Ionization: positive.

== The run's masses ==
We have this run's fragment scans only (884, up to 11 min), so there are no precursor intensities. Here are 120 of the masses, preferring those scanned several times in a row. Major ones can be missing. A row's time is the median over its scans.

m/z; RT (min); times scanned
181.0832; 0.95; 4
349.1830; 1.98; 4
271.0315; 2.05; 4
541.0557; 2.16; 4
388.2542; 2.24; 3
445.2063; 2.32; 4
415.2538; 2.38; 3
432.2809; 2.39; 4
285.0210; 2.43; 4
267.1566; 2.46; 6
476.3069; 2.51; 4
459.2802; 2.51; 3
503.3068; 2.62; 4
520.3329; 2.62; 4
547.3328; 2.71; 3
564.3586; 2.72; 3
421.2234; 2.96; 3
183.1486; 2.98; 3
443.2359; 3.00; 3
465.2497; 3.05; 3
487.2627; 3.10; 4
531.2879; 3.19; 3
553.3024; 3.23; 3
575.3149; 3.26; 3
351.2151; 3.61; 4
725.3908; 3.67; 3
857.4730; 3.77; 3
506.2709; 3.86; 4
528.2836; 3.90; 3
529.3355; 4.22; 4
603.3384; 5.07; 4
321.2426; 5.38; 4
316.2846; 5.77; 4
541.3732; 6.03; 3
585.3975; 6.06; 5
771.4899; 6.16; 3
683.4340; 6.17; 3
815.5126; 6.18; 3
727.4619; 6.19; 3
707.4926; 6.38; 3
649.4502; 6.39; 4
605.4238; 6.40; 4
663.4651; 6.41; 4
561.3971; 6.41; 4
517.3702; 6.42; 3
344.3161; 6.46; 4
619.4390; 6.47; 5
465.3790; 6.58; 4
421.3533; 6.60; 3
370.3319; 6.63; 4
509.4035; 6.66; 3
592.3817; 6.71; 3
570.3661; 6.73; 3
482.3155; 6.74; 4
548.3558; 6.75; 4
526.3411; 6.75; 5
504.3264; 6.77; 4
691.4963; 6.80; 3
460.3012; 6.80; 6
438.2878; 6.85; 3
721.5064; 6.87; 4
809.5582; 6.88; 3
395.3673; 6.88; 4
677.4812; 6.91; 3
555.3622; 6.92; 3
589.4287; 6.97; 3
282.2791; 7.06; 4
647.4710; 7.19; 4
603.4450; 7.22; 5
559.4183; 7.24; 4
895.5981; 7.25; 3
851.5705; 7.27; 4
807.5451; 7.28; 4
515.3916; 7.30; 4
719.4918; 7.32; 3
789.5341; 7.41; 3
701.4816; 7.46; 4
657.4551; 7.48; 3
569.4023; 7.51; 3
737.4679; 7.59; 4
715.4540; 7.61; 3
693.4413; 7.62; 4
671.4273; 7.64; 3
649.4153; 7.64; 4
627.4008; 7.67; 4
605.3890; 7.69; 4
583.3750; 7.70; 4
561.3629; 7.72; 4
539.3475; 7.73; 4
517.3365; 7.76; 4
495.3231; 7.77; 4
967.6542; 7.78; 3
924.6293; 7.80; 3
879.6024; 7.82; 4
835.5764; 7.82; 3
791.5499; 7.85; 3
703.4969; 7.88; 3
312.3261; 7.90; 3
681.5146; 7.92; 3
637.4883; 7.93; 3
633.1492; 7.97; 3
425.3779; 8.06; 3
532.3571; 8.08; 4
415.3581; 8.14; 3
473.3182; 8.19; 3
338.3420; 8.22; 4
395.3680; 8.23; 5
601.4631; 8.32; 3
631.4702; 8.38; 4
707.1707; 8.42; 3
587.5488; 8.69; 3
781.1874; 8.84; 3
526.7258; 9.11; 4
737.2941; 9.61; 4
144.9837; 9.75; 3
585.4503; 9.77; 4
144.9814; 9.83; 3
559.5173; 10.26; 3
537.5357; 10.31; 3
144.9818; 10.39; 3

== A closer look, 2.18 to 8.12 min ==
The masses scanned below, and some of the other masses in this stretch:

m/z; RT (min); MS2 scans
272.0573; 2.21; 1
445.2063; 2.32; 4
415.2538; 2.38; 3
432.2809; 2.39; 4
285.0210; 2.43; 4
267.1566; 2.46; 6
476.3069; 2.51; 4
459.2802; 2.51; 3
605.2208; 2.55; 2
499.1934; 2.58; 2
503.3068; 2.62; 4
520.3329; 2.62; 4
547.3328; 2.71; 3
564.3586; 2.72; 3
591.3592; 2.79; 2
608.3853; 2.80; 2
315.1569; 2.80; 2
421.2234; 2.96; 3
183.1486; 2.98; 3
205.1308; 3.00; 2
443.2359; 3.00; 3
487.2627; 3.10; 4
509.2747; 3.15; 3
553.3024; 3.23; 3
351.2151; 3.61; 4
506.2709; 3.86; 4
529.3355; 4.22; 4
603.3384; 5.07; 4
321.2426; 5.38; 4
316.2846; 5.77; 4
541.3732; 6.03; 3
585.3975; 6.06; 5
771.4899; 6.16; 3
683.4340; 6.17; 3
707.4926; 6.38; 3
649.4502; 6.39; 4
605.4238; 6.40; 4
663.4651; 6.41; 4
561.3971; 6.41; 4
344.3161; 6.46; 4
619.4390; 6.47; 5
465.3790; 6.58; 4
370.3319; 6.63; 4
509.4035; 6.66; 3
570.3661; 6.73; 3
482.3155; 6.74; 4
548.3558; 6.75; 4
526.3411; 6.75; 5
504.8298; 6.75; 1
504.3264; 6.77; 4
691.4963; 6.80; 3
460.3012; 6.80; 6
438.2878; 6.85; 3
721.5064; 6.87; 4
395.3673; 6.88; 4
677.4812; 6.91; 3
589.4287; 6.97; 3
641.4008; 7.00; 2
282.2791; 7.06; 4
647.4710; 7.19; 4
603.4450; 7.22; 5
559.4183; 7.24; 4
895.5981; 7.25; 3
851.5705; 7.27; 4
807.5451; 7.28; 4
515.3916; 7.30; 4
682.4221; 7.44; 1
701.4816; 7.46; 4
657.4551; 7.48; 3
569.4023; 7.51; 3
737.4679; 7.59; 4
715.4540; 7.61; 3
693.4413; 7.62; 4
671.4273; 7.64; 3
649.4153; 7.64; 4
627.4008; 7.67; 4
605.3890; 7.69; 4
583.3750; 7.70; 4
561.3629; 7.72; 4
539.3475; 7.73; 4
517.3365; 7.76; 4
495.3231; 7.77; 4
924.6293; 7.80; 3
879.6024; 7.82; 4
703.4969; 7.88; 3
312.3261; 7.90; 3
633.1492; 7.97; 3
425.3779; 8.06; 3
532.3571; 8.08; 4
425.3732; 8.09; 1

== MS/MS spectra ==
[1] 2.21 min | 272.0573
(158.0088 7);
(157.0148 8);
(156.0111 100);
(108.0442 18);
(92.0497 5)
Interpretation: Fragments with one fitting formula: 108.0442 C6H6NO+, 92.0497 C6H6N+. No confident formula. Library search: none.

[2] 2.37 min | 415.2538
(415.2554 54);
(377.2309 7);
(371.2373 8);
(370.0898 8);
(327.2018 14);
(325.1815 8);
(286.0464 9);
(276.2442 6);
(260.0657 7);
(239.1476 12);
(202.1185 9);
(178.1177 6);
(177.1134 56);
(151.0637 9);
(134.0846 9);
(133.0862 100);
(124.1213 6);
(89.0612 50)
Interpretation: [M+H]+ of C18H38O10, probably Nonaethylene glycol, OCCOCCOCCOCCOCCOCCOCCOCCOCCO. Class: Organooxygen compounds.
Possible structures for C18H38O10 [M+H]+ (probability):
- 0.82 Nonaethylene glycol, OCCOCCOCCOCCOCCOCCOCCOCCOCCO
- 0.04 OCCOCCOCCOCC(COCCO)COCCOCCOCCO
- 0.14 none of these
Annotated peaks:
- 415.2554 precursor
- 327.2018 C14H31O8+ (*OCCOCCOCCOCCOCCOCCOCCO)
- 239.1476 C10H23O6+ (*OCCOCCOCCOCCOCCO)
- 133.0862 C6H13O3+ (*CCOCCOCCO)

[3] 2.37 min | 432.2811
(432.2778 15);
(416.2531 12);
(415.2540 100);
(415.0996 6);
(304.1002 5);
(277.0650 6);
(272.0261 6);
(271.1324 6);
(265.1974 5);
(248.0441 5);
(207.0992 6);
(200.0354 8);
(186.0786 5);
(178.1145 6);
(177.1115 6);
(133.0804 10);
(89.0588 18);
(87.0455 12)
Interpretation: Comes out with scan 2, and together they fit one molecule, C18H38O10, as [M+H]+ there and [M+NH4]+ here. That would make the ion C18H42NO10+.
Annotated peaks:
- 432.2778 precursor
- 415.2540 C18H39O10+ (loss of NH3)
- 177.1115 C8H17O4+
- 89.0588 C4H9O2+

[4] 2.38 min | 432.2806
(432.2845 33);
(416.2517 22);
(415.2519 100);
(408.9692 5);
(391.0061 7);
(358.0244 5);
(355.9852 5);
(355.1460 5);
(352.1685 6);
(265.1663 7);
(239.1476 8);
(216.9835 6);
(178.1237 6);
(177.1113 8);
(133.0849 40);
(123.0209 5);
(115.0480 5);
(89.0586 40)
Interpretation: Comes out with scan 2, and together they fit one molecule, C18H38O10, as [M+H]+ there and [M+NH4]+ here. [M+NH4]+ of C18H38O10; best candidate, uncertain: Nonaethylene glycol, OCCOCCOCCOCCOCCOCCOCCOCCOCCO. This ion alone may not settle the call.
Annotated peaks:
- 432.2845 precursor
- 415.2519 C18H39O10+ (loss of NH3)
- 239.1476 C10H23O6+
- 177.1113 C8H17O4+
- 133.0849 C6H13O3+
- 89.0586 C4H9O2+

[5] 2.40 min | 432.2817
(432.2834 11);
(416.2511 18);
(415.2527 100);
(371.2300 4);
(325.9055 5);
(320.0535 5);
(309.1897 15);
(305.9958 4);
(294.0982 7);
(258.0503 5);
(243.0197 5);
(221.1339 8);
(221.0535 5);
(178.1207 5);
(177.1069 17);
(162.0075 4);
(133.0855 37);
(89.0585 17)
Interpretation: Elutes with scan 2, and together they fit one molecule, C18H38O10, as [M+H]+ there and [M+NH4]+ here. That would make the ion C18H42NO10+.
Annotated peaks:
- 432.2834 precursor
- 415.2527 C18H39O10+ (loss of NH3)
- 133.0855 C6H13O3+

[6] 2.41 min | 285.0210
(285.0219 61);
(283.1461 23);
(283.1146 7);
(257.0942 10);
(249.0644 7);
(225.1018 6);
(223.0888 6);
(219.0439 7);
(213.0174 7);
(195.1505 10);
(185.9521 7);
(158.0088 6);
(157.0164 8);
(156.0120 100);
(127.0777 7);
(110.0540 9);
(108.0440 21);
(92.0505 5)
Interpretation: [M+H]+ of C10H9ClN4O2S, probably Sulfachloropyridazine, Nc1ccc(S(=O)(=O)Nc2ccc(Cl)nn2)cc1.
Possible structures for C10H9ClN4O2S [M+H]+ (probability):
- 0.75 Sulfachloropyridazine, Nc1ccc(S(=O)(=O)Nc2ccc(Cl)nn2)cc1
- 0.15 Sulfaclozine, Nc1ccc(S(=O)(=O)Nc2cncc(Cl)n2)cc1
- 0.10 none of these
Annotated peaks:
- 285.0219 precursor
- 213.0174 C7H6ClN4O2+ (loss of C3H4S)
- 156.0120 C6H6NO2S+ (*S(=O)(=O)c1ccc(N)cc1)
- 108.0440 C6H6NO+

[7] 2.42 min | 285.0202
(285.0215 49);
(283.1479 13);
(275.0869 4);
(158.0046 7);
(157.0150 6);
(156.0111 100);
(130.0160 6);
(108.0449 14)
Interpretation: [M+H]+ of C10H9ClN4O2S; best candidate, uncertain: Sulfachloropyridazine, Nc1ccc(S(=O)(=O)Nc2ccc(Cl)nn2)cc1. Class: Benzene and substituted derivatives. A better scan would help confirm this.
Possible structures for C10H9ClN4O2S [M+H]+ (probability):
- 0.54 Sulfachloropyridazine, Nc1ccc(S(=O)(=O)Nc2ccc(Cl)nn2)cc1
- 0.33 Sulfaclozine, Nc1ccc(S(=O)(=O)Nc2cncc(Cl)n2)cc1
- 0.03 sulfachlorpyrazine, Nc1ccc(S(=O)(=O)Nc2cnc(Cl)cn2)cc1
- 0.10 none of these
Annotated peaks:
- 285.0215 precursor
- 156.0111 C6H6NO2S+
- 130.0160 C4H5ClN3+
- 108.0449 C6H6NO+

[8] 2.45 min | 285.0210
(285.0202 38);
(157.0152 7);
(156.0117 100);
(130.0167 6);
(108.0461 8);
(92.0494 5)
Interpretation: [M+H]+ of C10H9ClN4O2S, probably Sulfachloropyridazine, Nc1ccc(S(=O)(=O)Nc2ccc(Cl)nn2)cc1.
Possible structures for C10H9ClN4O2S [M+H]+ (probability):
- 0.88 Sulfachloropyridazine, Nc1ccc(S(=O)(=O)Nc2ccc(Cl)nn2)cc1
- 0.04 Sulfaclozine, Nc1ccc(S(=O)(=O)Nc2cncc(Cl)n2)cc1
- 0.08 none of these
Annotated peaks:
- 285.0202 precursor
- 156.0117 C6H6NO2S+ (*S(=O)(=O)c1ccc(N)cc1)
- 130.0167 C4H5ClN3+ (*Nc1ccc(Cl)nn1)
- 92.0494 C6H6N+ (*c1ccc(N)cc1)

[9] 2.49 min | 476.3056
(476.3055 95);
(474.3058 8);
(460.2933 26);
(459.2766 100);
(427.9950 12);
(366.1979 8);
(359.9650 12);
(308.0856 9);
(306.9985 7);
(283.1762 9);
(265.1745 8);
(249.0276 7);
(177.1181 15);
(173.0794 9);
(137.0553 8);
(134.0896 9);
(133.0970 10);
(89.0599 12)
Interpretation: Best ion formula, uncertain: C20H46NO11+. A better scan would help confirm this.

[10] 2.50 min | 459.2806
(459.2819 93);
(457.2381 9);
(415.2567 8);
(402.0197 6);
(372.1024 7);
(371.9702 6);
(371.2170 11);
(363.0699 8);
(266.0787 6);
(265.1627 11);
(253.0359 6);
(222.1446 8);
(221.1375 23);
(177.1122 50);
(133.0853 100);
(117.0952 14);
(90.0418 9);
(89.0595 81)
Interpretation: Fragments with one fitting formula: 89.0595 C4H9O2+. No confident formula. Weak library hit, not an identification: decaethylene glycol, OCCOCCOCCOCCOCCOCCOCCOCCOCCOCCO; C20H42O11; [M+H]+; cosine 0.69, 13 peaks.

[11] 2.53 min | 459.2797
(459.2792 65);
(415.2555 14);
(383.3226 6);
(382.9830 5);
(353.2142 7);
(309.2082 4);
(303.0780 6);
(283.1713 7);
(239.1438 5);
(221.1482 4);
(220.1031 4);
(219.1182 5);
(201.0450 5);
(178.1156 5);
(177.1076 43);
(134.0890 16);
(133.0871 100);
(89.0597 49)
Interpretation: The ion is C20H43O11+.

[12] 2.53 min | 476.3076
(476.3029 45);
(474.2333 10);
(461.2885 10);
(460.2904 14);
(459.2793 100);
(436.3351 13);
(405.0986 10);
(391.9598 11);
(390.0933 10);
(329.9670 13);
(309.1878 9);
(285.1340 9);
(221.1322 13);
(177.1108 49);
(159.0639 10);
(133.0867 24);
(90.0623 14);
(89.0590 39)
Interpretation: [M+NH4]+ of C20H42O11, probably decaethylene glycol, OCCOCCOCCOCCOCCOCCOCCOCCOCCOCCO.
Possible structures for C20H42O11 [M+NH4]+ (probability):
- 0.83 decaethylene glycol, OCCOCCOCCOCCOCCOCCOCCOCCOCCOCCO
- 0.17 none of these
Annotated peaks:
- 476.3029 precursor
- 459.2793 C20H43O11+ (loss of NH3)
- 221.1322 C17H17+
- 177.1108 C8H17O4+ (*CCOCCOCCOCCO)
- 133.0867 C6H13O3+ (*CCOCCOCCO)
- 89.0590 C4H9O2+ (*CCOCCO)

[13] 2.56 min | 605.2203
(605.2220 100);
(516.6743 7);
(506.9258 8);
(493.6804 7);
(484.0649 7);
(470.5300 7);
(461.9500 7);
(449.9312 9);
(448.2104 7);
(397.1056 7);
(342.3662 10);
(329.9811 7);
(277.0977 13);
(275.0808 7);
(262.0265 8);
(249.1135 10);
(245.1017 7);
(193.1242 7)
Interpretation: Best ion formula, uncertain: C28H38NaO13+. A better scan would help confirm this.

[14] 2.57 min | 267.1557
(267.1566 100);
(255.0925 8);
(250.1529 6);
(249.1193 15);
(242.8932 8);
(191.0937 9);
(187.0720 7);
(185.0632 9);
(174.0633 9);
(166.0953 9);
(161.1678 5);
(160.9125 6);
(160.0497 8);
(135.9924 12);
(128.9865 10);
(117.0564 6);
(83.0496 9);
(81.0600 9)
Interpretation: Best ion formula, uncertain: C13H24NaO4+. A better scan would help confirm this.

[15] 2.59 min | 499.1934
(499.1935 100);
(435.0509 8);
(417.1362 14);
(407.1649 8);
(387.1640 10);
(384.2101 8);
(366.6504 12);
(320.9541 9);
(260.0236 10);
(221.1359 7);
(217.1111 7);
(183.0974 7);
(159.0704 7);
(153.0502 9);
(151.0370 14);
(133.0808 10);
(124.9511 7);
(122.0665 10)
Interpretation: Best ion formula, uncertain: C25H32NaO9+. A better scan would help confirm this.

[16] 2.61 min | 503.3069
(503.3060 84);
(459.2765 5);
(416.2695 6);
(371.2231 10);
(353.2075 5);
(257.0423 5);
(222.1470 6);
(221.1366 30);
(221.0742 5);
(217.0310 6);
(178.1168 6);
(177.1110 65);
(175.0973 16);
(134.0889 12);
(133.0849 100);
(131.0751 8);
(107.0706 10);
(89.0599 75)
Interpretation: [M+H]+ of C22H46O12, probably undecaethylene glycol, OCCOCCOCCOCCOCCOCCOCCOCCOCCOCCOCCO. A better scan would help confirm this.
Possible structures for C22H46O12 [M+H]+ (probability):
- 0.78 undecaethylene glycol, OCCOCCOCCOCCOCCOCCOCCOCCOCCOCCOCCO
- 0.22 none of these
Annotated peaks:
- 503.3060 precursor
- 177.1110 C8H17O4+ (*CCOCCOCCOCCO)
- 133.0849 C6H13O3+ (*CCOCCOCCO)
- 107.0706 C4H11O3+ (*OCCOCCO)
- 89.0599 C4H9O2+ (*CCOCCO)

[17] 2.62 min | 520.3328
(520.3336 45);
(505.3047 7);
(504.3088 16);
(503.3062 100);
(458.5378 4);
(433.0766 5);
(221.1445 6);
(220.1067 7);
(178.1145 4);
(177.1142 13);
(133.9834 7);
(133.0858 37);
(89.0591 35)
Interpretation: Appears at about the same time as scan 16, and the two masses fit one molecule, C22H46O12, as [M+H]+ there and [M+NH4]+ here. [M+NH4]+ of C22H46O12, probably undecaethylene glycol, OCCOCCOCCOCCOCCOCCOCCOCCOCCOCCOCCO.
Possible structures for C22H46O12 [M+NH4]+ (probability):
- 0.80 undecaethylene glycol, OCCOCCOCCOCCOCCOCCOCCOCCOCCOCCOCCO
- 0.20 none of these
Annotated peaks:
- 520.3336 precursor
- 503.3062 C22H47O12+ (loss of NH3)
- 177.1142 C11H15NO+•
- 133.0858 C6H13O3+ (*CCOCCOCCO)
- 89.0591 C4H9O2+ (*CCOCCO)

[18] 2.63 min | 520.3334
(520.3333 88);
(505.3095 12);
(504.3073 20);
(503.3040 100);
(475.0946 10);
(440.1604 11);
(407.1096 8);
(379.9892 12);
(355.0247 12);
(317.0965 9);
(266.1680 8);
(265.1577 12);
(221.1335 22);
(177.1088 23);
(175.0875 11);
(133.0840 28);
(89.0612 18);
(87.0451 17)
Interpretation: Elutes with scan 16, and together they fit one molecule, C22H46O12, as [M+H]+ there and [M+NH4]+ here. So this ion is probably C22H50NO12+.

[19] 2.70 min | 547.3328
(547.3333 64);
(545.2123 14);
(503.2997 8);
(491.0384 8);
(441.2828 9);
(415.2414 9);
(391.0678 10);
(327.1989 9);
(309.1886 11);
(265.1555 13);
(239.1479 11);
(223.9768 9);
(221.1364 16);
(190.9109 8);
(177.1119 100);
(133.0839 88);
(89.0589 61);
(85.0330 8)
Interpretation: [M+H]+ of C24H50O13, probably dodecaethylene glycol, OCCOCCOCCOCCOCCOCCOCCOCCOCCOCCOCCOCCO.
Possible structures for C24H50O13 [M+H]+ (probability):
- 0.79 dodecaethylene glycol, OCCOCCOCCOCCOCCOCCOCCOCCOCCOCCOCCOCCO
- 0.09 OCCOCCOCCOCCOCCOCCCCOCCOCCOCCOCCOCCOO
- 0.12 none of these
Annotated peaks:
- 547.3333 precursor
- 239.1479 C10H23O6+ (*OCCOCCOCCOCCOCCO)
- 177.1119 C8H17O4+ (*CCOCCOCCOCCO)
- 89.0589 C4H9O2+ (*CCOCCO)

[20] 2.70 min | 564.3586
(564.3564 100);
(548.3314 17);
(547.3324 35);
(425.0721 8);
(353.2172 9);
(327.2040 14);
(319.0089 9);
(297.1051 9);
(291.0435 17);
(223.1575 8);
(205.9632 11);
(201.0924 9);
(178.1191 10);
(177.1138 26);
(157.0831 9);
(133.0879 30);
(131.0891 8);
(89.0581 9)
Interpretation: Elutes with scan 19, and together they fit one molecule, C24H50O13, as [M+H]+ there and [M+NH4]+ here. That would make the ion C24H54NO13+.

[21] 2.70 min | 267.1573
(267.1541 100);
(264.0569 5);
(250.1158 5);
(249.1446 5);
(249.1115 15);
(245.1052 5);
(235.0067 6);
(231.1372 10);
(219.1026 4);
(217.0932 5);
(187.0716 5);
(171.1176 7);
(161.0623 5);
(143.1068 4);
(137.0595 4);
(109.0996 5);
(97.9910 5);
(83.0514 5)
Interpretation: Fragments with one fitting formula: 143.1068 C8H15O2+. No confident formula. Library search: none.

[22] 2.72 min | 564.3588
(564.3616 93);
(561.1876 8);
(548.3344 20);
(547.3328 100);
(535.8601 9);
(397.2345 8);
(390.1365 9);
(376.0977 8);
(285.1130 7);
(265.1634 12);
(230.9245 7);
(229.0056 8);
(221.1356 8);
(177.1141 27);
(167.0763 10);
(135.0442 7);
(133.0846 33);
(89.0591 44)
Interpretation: Elutes with scan 19, and together they fit one molecule, C24H50O13, as [M+H]+ there and [M+NH4]+ here. From this scan alone: Mass differences fit NH3 to 547.3328. Fragments with one fitting formula: 89.0591 C4H9O2+. No confident formula. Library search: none.

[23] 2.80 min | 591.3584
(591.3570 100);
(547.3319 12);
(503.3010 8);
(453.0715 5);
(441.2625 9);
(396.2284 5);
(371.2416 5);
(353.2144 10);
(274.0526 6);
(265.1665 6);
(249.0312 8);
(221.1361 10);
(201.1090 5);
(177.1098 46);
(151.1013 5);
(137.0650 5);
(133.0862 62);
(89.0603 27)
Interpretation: [M+H]+ of C26H54O14, probably HO-PEG13-OH, OCCOCCOCCOCCOCCOCCOCCOCCOCCOCCOCCOCCOCCO. Class: Organooxygen compounds.
Possible structures for C26H54O14 [M+H]+ (probability):
- 0.83 HO-PEG13-OH, OCCOCCOCCOCCOCCOCCOCCOCCOCCOCCOCCOCCOCCO
- 0.17 none of these
Annotated peaks:
- 591.3570 precursor
- 547.3319 C24H51O13+ (loss of C2H4O)
- 133.0862 C6H13O3+ (*CCOCCOCCO)
- 89.0603 C4H9O2+ (*CCOCCO)

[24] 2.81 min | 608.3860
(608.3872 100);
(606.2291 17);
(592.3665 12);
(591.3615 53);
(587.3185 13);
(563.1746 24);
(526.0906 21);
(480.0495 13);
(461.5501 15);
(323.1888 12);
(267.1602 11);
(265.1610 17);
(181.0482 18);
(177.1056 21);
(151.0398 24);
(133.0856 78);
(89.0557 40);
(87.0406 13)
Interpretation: Appears at about the same time as scan 23, and together they fit one molecule, C26H54O14, as [M+H]+ there and [M+NH4]+ here. That would make the ion C26H58NO14+.

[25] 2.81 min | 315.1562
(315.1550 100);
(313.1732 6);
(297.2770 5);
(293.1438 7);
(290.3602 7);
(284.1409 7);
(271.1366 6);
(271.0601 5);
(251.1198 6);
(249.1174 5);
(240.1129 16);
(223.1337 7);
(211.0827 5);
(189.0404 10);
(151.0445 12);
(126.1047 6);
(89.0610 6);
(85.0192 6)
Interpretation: Best ion formula, uncertain: C17H24NaO4+. A better scan would help confirm this.

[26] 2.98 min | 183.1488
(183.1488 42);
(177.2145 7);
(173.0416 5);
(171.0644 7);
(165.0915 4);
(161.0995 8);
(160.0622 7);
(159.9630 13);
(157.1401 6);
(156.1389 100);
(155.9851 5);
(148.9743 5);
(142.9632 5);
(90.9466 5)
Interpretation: C10H19N2O+; most likely C10H18N2O as [M+H]+. No structure assigned. A better scan would help confirm this.
Annotated peaks:
- 183.1488 precursor
- 156.1389 C9H18NO+ (loss of HCN)

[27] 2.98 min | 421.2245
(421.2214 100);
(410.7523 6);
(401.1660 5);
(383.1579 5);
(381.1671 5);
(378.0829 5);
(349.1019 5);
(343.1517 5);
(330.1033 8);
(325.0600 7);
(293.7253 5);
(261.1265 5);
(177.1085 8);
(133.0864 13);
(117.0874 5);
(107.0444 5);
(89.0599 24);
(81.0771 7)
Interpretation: Fragments with one fitting formula: 133.0864 C6H13O3+, 89.0599 C4H9O2+. No confident formula. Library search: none.

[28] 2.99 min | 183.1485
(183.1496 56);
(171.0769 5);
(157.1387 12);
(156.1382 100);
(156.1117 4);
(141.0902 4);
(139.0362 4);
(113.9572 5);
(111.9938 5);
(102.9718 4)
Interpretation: C10H19N2O+; most likely C10H18N2O as [M+H]+. No structure assigned. A better scan would help confirm this.
Annotated peaks:
- 183.1496 precursor
- 156.1382 C9H18NO+ (loss of HCN)

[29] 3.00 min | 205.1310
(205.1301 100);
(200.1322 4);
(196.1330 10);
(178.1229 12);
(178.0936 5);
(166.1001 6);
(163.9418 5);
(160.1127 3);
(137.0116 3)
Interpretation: Comes out with scan 26, and the two masses fit one molecule, C10H18N2O, as [M+H]+ there and [M+Na]+ here. That would make the ion C10H18N2NaO+.

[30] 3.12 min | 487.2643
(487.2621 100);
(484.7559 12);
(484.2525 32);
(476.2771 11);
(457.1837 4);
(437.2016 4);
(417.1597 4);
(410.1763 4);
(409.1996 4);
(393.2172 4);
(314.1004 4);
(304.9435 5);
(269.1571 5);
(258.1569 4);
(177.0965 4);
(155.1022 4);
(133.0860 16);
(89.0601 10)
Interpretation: Fragments with one fitting formula: 133.0860 C6H13O3+, 89.0601 C4H9O2+. No confident formula. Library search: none.

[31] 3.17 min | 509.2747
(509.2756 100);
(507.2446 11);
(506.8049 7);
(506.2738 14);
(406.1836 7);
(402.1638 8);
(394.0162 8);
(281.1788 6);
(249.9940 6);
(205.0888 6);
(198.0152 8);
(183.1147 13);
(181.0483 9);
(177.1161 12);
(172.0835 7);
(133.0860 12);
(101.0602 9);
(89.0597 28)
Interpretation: Fragments with one fitting formula: 133.0860 C6H13O3+, 101.0602 C5H9O2+, 89.0597 C4H9O2+. No confident formula. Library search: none.

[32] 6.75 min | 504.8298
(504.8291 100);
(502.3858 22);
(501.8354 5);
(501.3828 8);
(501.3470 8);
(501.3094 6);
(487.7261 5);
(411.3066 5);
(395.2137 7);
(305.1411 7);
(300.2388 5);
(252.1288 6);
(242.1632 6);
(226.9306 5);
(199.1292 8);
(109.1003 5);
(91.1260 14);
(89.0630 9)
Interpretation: Fragments with one fitting formula: 109.1003 C8H13+. No confident formula. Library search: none.

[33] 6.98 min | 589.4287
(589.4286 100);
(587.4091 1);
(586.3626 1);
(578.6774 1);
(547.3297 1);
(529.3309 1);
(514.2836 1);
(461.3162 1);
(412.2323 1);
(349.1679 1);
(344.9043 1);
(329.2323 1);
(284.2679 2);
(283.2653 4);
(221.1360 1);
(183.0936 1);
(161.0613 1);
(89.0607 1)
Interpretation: Best ion formula, uncertain: C30H62NaO9+. This ion alone may not settle the call.

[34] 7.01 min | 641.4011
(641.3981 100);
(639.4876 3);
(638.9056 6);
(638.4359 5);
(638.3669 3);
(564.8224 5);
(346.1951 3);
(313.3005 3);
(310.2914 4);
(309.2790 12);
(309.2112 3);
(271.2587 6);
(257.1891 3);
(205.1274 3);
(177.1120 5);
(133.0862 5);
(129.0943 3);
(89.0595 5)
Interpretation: Best ion formula, uncertain: C36H58NaO8+. A better scan would help confirm this.

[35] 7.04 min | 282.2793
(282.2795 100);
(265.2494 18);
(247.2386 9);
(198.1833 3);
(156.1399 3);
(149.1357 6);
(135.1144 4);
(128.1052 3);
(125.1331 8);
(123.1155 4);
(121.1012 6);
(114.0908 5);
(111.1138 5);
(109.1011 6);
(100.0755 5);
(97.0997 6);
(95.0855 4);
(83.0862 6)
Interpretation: The ion is C18H36NO+.

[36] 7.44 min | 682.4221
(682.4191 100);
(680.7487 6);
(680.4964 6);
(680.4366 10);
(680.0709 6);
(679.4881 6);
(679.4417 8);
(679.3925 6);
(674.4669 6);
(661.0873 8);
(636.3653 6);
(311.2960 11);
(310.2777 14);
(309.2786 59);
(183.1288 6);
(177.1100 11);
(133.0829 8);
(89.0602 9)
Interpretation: Fragments with one fitting formula: 89.0602 C4H9O2+. No confident formula. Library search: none.

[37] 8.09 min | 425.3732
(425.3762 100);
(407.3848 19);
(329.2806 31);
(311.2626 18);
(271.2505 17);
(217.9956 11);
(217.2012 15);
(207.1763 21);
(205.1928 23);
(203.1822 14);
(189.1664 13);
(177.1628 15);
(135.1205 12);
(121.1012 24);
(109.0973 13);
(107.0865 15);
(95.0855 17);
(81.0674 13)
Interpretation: Fragments with one fitting formula: 121.1012 C9H13+, 95.0855 C7H11+. No confident formula. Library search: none.

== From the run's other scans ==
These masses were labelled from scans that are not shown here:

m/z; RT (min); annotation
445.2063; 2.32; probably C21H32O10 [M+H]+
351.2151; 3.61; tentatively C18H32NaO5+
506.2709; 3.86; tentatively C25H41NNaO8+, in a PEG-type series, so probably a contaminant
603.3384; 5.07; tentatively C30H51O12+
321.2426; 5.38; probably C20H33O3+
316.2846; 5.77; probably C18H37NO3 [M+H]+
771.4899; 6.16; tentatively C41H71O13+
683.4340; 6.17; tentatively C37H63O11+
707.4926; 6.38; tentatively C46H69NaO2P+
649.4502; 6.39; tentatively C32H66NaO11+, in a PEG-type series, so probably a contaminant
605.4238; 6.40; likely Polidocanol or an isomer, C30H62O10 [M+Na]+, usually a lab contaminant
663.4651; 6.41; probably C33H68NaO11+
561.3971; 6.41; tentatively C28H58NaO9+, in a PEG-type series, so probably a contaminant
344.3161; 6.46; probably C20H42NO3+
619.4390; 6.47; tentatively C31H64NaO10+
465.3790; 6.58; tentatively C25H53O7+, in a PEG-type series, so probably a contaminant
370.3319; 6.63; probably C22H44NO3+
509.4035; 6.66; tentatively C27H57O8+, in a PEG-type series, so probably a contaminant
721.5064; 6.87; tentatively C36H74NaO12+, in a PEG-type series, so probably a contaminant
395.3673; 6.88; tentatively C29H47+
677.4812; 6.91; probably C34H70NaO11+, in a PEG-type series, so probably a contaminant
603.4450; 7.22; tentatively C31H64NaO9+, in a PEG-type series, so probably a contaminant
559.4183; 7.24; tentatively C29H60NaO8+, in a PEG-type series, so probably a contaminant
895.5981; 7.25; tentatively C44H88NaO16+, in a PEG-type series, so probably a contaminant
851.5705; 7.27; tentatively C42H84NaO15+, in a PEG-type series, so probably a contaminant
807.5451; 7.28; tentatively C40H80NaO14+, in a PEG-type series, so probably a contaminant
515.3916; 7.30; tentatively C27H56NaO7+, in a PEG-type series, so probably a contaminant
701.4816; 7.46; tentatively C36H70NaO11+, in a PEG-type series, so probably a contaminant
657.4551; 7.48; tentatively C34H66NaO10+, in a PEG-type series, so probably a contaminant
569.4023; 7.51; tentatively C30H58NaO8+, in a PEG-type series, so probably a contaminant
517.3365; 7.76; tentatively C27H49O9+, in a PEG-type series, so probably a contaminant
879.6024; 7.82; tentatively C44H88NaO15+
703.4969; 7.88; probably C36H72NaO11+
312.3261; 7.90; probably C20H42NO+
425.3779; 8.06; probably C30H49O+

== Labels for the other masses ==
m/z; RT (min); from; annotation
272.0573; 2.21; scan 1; unknown
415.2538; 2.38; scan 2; likely Nonaethylene glycol, C18H38O10 [M+H]+, usually a lab contaminant
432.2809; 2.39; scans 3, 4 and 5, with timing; probably [M+NH4]+ of the molecule that gives 415.2538 (likely Nonaethylene glycol), usually a lab contaminant
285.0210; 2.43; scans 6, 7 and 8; likely Sulfachloropyridazine, C10H9ClN4O2S [M+H]+, often an added standard
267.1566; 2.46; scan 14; tentatively C13H24NaO4+
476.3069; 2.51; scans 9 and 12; likely decaethylene glycol, C20H42O11 [M+NH4]+, usually a lab contaminant
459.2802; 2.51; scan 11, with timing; probably [M+H]+ of the molecule that gives 476.3069 (likely decaethylene glycol), usually a lab contaminant
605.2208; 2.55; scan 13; tentatively C28H38NaO13+
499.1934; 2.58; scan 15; tentatively C25H32NaO9+
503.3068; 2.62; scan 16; likely undecaethylene glycol, C22H46O12 [M+H]+, usually a lab contaminant
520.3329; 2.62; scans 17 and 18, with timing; probably [M+NH4]+ of the molecule that gives 503.3068 (likely undecaethylene glycol), usually a lab contaminant
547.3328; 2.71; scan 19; likely dodecaethylene glycol, C24H50O13 [M+H]+, usually a lab contaminant
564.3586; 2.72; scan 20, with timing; probably [M+NH4]+ of the molecule that gives 547.3328 (likely dodecaethylene glycol), usually a lab contaminant
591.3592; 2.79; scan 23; likely HO-PEG13-OH, C26H54O14 [M+H]+, usually a lab contaminant
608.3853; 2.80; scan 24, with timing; probably [M+NH4]+ of the molecule that gives 591.3592 (likely HO-PEG13-OH), usually a lab contaminant
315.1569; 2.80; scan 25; tentatively C17H24NaO4+
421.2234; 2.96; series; likely a PEG-type polymer or detergent, in a series 44.026 Da apart in neutral mass
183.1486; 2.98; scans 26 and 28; probably C10H18N2O [M+H]+
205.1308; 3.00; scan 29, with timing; probably [M+Na]+ of the molecule that gives 183.1486 (C10H18N2O)
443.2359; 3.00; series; likely a PEG-type polymer or detergent, in a series 44.026 Da apart in neutral mass
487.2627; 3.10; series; likely a PEG-type polymer or detergent, in a series 44.026 Da apart in neutral mass
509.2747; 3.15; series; likely a PEG-type polymer or detergent, in a series 44.026 Da apart in neutral mass
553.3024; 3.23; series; likely a PEG-type polymer or detergent, in a series 44.026 Da apart in neutral mass
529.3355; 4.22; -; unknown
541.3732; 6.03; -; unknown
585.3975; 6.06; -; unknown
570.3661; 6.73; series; likely a PEG-type polymer or detergent, in a series 44.026 Da apart in neutral mass
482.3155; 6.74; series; likely a PEG-type polymer or detergent, in a series 44.026 Da apart in neutral mass
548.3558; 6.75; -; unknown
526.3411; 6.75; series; likely a PEG-type polymer or detergent, in a series 44.026 Da apart in neutral mass
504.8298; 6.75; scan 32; unknown
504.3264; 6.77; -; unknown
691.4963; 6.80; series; likely a PEG-type polymer or detergent, in a series 44.026 Da apart in neutral mass
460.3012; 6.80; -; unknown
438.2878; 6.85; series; likely a PEG-type polymer or detergent, in a series 44.026 Da apart in neutral mass
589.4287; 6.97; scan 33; tentatively C30H62NaO9+, in a PEG-type series, so probably a contaminant
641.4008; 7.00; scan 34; tentatively C36H58NaO8+, in a PEG-type series, so probably a contaminant
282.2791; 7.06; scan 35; probably C18H36NO+
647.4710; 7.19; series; likely a PEG-type polymer or detergent, in a series 44.026 Da apart in neutral mass
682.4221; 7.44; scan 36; unknown
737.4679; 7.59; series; likely a PEG-type polymer or detergent, in a series 44.026 Da apart in neutral mass
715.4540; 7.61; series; likely a PEG-type polymer or detergent, in a series 44.026 Da apart in neutral mass
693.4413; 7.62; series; likely a PEG-type polymer or detergent, in a series 44.026 Da apart in neutral mass
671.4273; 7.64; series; likely a PEG-type polymer or detergent, in a series 44.026 Da apart in neutral mass
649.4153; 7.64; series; likely a PEG-type polymer or detergent, in a series 44.026 Da apart in neutral mass
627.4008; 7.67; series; likely a PEG-type polymer or detergent, in a series 44.026 Da apart in neutral mass
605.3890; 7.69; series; likely a PEG-type polymer or detergent, in a series 44.026 Da apart in neutral mass
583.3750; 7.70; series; likely a PEG-type polymer or detergent, in a series 44.026 Da apart in neutral mass
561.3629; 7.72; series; likely a PEG-type polymer or detergent, in a series 44.026 Da apart in neutral mass
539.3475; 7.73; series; likely a PEG-type polymer or detergent, in a series 44.026 Da apart in neutral mass
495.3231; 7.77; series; likely a PEG-type polymer or detergent, in a series 44.026 Da apart in neutral mass
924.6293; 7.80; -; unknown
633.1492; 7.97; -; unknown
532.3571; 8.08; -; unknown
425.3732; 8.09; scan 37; unknown

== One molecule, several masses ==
- At 2.38 min, 2 masses probably come from one molecule, likely Nonaethylene glycol (C18H38O10), usually a lab contaminant: 415.2538 [M+H]+ and 432.2809 [M+NH4]+.
- At 2.51 min, 2 masses probably come from one molecule, likely decaethylene glycol (C20H42O11), usually a lab contaminant: 476.3069 [M+NH4]+ and 459.2802 [M+H]+.
- At 2.62 min, 2 masses probably come from one molecule, likely undecaethylene glycol (C22H46O12), usually a lab contaminant: 503.3068 [M+H]+ and 520.3329 [M+NH4]+.
- At 2.71 min, 2 masses probably come from one molecule, likely dodecaethylene glycol (C24H50O13), usually a lab contaminant: 547.3328 [M+H]+ and 564.3586 [M+NH4]+.
- At 2.79 min, 2 masses probably come from one molecule, likely HO-PEG13-OH (C26H54O14), usually a lab contaminant: 591.3592 [M+H]+ and 608.3853 [M+NH4]+.
- At 2.98 min, 2 masses probably come from one molecule, C10H18N2O: 183.1486 [M+H]+ and 205.1308 [M+Na]+.